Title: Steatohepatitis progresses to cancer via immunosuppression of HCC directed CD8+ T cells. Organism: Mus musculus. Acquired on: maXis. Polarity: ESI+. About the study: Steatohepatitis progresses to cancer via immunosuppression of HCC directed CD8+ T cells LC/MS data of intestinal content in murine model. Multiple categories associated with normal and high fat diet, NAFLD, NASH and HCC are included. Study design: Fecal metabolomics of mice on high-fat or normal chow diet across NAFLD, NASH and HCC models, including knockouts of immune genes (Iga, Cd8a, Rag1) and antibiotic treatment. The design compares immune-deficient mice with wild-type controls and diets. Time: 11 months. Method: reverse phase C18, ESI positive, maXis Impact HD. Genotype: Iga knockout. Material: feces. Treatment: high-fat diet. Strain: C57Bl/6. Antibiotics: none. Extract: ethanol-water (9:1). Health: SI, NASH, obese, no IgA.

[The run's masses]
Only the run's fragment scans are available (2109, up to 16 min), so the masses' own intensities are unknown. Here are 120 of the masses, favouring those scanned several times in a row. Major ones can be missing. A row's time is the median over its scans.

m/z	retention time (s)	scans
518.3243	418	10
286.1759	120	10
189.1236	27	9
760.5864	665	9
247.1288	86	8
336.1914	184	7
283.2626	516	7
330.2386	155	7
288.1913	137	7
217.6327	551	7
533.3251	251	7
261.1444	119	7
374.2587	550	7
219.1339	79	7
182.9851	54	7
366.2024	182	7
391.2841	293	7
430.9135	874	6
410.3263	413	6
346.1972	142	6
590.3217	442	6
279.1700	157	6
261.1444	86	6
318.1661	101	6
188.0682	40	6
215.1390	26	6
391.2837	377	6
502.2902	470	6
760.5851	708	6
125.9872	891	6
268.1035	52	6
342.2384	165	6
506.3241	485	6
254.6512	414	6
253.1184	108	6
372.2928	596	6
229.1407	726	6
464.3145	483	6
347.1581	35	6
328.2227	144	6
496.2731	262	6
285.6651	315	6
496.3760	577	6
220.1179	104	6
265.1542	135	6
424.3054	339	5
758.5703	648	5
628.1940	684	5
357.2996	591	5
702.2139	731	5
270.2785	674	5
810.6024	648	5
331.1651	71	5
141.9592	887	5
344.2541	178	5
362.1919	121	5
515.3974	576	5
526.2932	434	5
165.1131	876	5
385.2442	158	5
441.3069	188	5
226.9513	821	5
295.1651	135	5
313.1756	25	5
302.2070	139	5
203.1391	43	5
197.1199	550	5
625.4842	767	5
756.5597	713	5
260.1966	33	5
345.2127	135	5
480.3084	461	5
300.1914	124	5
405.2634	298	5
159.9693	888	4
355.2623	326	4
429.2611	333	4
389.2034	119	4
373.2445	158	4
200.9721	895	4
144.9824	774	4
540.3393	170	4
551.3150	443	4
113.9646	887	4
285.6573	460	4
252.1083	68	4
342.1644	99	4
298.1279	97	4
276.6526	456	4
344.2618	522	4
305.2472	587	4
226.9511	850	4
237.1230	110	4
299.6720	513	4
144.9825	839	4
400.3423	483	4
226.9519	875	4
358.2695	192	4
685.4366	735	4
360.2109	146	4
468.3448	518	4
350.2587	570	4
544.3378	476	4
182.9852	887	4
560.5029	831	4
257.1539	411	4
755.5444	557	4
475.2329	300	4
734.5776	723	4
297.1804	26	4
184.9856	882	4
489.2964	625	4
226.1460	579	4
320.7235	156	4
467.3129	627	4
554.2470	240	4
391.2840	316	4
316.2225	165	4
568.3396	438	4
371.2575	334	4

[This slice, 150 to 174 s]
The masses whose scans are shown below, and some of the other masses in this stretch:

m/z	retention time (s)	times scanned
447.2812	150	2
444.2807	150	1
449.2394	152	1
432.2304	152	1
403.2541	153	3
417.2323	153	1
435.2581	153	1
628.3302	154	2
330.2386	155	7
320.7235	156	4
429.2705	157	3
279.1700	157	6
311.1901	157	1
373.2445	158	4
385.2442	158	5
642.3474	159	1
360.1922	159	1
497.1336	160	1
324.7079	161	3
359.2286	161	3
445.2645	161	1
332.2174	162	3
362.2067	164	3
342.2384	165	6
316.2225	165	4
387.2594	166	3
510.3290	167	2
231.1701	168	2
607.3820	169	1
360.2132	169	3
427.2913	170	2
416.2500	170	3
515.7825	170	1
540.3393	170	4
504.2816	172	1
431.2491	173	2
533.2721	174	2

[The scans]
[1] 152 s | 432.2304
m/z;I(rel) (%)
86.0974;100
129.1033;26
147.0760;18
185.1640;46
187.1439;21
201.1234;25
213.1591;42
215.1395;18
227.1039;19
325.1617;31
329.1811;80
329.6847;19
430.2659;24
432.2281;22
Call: Fragments with one fitting formula: 129.1033 C6H13N2O+, 86.0974 C5H12N+. Often a marker: 86.0974 (leucine or isoleucine immonium); isomers are possible. Formula: undetermined. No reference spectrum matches.

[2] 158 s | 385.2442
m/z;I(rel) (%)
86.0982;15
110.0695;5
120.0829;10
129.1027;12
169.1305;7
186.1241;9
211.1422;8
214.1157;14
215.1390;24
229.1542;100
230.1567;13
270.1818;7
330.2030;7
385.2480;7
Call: Composition C18H33N4O5+; not identified further. This scan alone may not settle the call.

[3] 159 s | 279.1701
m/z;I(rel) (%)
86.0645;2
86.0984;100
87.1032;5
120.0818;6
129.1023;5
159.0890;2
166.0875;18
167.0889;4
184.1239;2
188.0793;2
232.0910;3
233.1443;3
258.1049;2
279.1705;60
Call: Composition C15H23N2O3+; not identified further. This scan alone may not settle the call. Some main peaks are unassigned, so the spectrum may be mixed.

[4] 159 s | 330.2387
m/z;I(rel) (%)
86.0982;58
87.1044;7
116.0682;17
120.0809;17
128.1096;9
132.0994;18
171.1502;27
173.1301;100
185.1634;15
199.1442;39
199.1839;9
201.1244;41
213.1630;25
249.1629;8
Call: Likely formula C16H31N3O4 ([M+H]+, ion C16H32N3O4+). This scan alone may not settle the call. Estimated probability 0.93.
Annotated peaks: m/z 120.0809 C8H10N+ | m/z 171.1502 C9H19N2O+ | m/z 173.1301 C8H17N2O2+ | m/z 199.1442 C10H19N2O2+ | m/z 201.1244 C9H17N2O3+

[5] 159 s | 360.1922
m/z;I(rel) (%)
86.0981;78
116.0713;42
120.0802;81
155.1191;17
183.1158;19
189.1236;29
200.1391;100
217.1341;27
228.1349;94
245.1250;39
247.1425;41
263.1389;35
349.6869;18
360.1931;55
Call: Ion formula probably C19H26N3O4+.

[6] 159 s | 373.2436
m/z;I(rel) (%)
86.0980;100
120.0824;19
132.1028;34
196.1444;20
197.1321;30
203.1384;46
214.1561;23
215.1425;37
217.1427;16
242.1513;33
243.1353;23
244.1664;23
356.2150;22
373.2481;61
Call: Ion formula probably C17H33N4O5+. This scan alone may not settle the call.

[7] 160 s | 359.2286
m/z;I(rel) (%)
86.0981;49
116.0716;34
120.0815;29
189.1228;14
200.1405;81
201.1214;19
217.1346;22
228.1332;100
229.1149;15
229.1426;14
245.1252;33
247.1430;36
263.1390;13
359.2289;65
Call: Likely formula C16H30N4O5 ([M+H]+, ion C16H31N4O5+). Estimated probability 0.93.
Annotated peaks: m/z 116.0716 C5H10NO2+ | m/z 120.0815 C8H10N+ | m/z 200.1405 C9H18N3O2+ | m/z 217.1346 C13H17N2O+ | m/z 245.1252 C9H17N4O4+ | m/z 263.1390 C14H19N2O3+ | m/z 359.2289 C16H31N4O5+ (precursor)

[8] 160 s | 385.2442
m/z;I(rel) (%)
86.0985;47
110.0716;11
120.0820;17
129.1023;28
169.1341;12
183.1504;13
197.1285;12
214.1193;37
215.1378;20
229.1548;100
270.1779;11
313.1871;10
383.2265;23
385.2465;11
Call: Likely formula C18H32N4O5 ([M+H]+, ion C18H33N4O5+). Estimated probability 0.89. Likely class: Polypeptides. This scan alone may not settle the call.
Annotated peaks: m/z 110.0716 C5H8N3+ | m/z 120.0820 C8H10N+ | m/z 129.1023 C6H13N2O+ | m/z 169.1341 C9H17N2O+ | m/z 183.1504 C10H19N2O+ | m/z 197.1285 C10H17N2O2+ | m/z 214.1193 C9H16N3O3+ | m/z 229.1548 C11H21N2O3+ | m/z 313.1871 C14H25N4O4+ (loss of C4H8O) | m/z 385.2465 C18H33N4O5+ (precursor)

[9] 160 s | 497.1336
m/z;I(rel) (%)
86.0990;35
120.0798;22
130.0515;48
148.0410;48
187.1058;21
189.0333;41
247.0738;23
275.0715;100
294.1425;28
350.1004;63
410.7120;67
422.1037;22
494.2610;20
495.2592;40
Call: Ion formula probably C20H25N4O9S+. This scan alone may not settle the call.

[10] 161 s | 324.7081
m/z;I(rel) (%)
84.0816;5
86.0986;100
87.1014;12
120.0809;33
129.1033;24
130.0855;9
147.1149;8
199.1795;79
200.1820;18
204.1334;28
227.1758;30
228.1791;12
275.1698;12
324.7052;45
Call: Fragments with one fitting formula: 120.0809 C8H10N+, 84.0816 C5H10N+. Often a marker: 120.0809 (phenylalanine immonium); isomers are possible. Formula: undetermined. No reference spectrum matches.

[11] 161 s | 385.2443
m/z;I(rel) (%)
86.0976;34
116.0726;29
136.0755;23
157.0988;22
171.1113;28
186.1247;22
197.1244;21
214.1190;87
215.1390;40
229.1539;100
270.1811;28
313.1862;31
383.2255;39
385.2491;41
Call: Composition C18H33N4O5+; not identified further. This scan alone may not settle the call.

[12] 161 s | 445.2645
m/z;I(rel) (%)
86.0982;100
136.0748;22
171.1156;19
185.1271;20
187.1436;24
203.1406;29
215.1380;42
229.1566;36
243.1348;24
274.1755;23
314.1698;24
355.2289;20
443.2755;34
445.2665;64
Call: Ion formula probably C20H37N4O7+. This scan alone may not settle the call.

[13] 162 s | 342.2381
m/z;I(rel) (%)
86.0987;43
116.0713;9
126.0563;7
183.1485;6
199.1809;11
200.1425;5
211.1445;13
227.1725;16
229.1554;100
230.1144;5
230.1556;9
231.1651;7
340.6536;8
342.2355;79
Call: Fragments with one fitting formula: 126.0563 C6H8NO2+, 116.0713 C5H10NO2+. Formula: undetermined. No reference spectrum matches.

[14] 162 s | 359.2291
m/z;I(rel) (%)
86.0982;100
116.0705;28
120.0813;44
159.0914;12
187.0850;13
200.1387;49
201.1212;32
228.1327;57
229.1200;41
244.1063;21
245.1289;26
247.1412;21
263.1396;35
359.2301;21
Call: Likely formula C16H30N4O5 ([M+H]+, ion C16H31N4O5+). This scan alone may not settle the call. Estimated probability 0.90.
Annotated peaks: m/z 116.0705 C5H10NO2+ | m/z 120.0813 C8H10N+ | m/z 159.0914 C10H11N2+ | m/z 229.1200 C10H17N2O4+ | m/z 244.1063 C10H16N2O5+• | m/z 245.1289 C14H17N2O2+ | m/z 247.1412 C9H19N4O4+ | m/z 263.1396 C14H19N2O3+ | m/z 359.2301 C16H31N4O5+ (precursor)

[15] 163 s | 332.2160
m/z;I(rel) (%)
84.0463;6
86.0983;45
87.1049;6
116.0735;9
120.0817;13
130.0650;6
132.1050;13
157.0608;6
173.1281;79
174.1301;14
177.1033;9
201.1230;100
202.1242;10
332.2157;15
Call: Ion formula probably C15H30N3O5+. This scan alone may not settle the call.

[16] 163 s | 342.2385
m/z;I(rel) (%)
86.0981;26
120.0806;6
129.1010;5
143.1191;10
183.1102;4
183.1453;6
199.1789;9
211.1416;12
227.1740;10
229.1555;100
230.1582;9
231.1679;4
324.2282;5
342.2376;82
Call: Fragments with one fitting formula: 143.1191 C7H15N2O+, 120.0806 C8H10N+. Tentative formulas, best first: C17H32N3O4+, score 0.47. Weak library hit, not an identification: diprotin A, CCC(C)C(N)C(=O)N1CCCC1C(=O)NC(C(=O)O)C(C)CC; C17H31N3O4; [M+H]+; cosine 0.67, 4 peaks.

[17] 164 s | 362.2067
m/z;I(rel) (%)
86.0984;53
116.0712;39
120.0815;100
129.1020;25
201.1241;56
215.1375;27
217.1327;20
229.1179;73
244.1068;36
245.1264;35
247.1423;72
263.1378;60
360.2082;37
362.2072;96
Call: Ion formula probably C19H28N3O4+. This scan alone may not settle the call.

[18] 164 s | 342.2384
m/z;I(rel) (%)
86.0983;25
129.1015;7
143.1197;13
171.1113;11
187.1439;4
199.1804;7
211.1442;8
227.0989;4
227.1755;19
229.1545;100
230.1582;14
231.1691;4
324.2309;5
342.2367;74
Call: Tentative formulas, best first: C17H32N3O4+, score 0.68. If right, neutral C17H31N3O4, [M+H]+. If C17H32N3O4+: fragments: 324.2309 C17H30N3O3+, 229.1545 C11H21N2O3+, 227.1755 C12H23N2O2+, 211.1442 C11H19N2O2+, 199.1804 C11H23N2O+, 187.1439 C9H19N2O2+. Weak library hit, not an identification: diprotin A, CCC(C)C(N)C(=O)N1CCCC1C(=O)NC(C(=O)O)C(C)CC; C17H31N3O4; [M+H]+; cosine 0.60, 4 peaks.

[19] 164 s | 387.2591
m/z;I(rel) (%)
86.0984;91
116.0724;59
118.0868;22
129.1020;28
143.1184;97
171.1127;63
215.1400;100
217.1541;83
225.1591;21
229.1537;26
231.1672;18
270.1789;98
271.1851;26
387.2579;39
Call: Fragments with one fitting formula: 143.1184 C7H15N2O+, 118.0868 C5H12NO2+. Formula: undetermined. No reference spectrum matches.

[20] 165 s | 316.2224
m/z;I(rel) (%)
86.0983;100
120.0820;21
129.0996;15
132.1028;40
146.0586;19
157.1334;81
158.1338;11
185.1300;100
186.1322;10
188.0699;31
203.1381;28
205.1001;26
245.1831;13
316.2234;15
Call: Likely formula C15H29N3O4 ([M+H]+, ion C15H30N3O4+). This scan alone may not settle the call. Estimated probability 0.73.
Possible structures for C15H29N3O4 [M+H]+ (probability): Leu-Ala-Leu, CC(C)CC(N)C(=O)NC(C)C(=O)NC(CC(C)C)C(=O)O (12%) | Ala-Ile-Ile, CCC(C)C(NC(=O)C(NC(=O)C(C)N)C(C)CC)C(=O)O (6%) | Ala-Leu-Leu, CC(C)CC(NC(=O)C(CC(C)C)NC(=O)C(C)N)C(=O)O (5%) | Ile-Ala-Ile, CCC(C)C(N)C(=O)NC(C)C(=O)NC(C(=O)O)C(C)CC (4%) | Ala-Ile-Leu, CCC(C)C(NC(=O)C(C)N)C(=O)NC(CC(C)C)C(=O)O (4%) | not listed (69%)
Annotated peaks: m/z 120.0820 C8H10N+ | m/z 132.1028 C6H14NO2+ | m/z 157.1334 C8H17N2O+ | m/z 185.1300 C9H17N2O2+ | m/z 316.2234 C15H30N3O4+ (precursor)

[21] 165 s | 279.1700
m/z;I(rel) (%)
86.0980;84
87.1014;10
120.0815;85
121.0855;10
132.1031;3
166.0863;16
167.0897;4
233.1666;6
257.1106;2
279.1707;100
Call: Composition C15H23N2O3+; not identified further. This scan alone may not settle the call.

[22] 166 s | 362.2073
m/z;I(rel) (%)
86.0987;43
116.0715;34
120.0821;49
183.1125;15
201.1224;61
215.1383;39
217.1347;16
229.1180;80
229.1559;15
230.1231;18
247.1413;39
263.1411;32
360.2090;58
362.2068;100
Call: Ion formula probably C19H28N3O4+. This scan alone may not settle the call.

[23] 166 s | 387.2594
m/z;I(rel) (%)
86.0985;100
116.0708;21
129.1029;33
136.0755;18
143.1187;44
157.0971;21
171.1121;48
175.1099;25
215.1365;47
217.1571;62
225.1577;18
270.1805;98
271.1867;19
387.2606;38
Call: Ion formula probably C18H35N4O5+. Another ion of the same compound would help confirm this.

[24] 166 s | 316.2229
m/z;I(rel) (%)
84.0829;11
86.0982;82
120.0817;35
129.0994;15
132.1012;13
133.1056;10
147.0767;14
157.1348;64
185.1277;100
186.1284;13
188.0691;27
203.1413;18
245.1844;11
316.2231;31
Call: Ion formula probably C15H30N3O4+. This scan alone may not settle the call.

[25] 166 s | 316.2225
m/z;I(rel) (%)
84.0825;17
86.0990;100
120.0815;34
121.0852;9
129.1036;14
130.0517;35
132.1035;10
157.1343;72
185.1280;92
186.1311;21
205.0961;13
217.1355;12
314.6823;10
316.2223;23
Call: Composition C15H30N3O4+; not identified further. This scan alone may not settle the call.

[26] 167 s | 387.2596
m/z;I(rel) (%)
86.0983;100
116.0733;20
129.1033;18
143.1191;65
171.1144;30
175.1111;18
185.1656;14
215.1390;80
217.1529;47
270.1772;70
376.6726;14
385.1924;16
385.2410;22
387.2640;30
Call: Fragments with one fitting formula: 143.1191 C7H15N2O+, 129.1033 C6H13N2O+. Formula: undetermined. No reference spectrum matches.

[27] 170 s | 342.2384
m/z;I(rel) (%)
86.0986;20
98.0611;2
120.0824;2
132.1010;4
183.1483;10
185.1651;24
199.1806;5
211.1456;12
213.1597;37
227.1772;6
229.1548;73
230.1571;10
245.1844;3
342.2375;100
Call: Tentative formulas, best first: C17H32N3O4+, score 0.31. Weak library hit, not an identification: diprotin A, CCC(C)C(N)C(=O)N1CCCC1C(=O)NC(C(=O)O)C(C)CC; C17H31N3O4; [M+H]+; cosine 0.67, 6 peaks.

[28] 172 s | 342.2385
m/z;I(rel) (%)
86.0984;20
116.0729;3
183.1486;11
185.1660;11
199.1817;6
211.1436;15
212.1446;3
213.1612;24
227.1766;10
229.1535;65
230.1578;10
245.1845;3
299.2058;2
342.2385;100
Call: Composition C17H32N3O4+; not identified further. This scan alone may not settle the call.

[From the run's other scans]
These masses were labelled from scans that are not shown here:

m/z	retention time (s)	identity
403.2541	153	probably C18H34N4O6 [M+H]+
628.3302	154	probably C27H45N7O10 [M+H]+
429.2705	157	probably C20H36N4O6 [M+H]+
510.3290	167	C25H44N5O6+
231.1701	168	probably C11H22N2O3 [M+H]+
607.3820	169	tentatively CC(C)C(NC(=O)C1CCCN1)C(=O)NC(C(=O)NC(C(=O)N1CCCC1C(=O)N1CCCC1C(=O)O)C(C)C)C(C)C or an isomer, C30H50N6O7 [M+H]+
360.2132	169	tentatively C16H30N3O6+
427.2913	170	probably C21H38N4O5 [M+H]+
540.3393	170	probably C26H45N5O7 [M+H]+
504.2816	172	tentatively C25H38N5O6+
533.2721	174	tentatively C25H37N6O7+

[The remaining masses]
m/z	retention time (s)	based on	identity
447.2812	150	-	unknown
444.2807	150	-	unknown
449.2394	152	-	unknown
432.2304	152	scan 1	unknown
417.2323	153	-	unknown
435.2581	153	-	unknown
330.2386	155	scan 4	probably C16H31N3O4 [M+H]+
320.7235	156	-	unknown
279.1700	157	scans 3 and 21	probably C15H23N2O3+ (the spectrum may be mixed)
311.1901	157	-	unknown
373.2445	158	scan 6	tentatively C17H33N4O5+
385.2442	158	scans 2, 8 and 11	probably C18H32N4O5 [M+H]+
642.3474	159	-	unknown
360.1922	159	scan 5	tentatively C19H26N3O4+
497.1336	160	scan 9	tentatively C20H25N4O9S+
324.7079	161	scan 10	unknown
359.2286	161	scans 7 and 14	probably C16H30N4O5 [M+H]+
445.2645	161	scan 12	tentatively C20H37N4O7+
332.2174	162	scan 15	tentatively C15H30N3O5+
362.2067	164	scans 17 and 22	tentatively C19H28N3O4+
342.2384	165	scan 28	probably C17H32N3O4+
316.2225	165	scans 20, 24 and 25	probably C15H29N3O4 [M+H]+
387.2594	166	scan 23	tentatively C18H35N4O5+
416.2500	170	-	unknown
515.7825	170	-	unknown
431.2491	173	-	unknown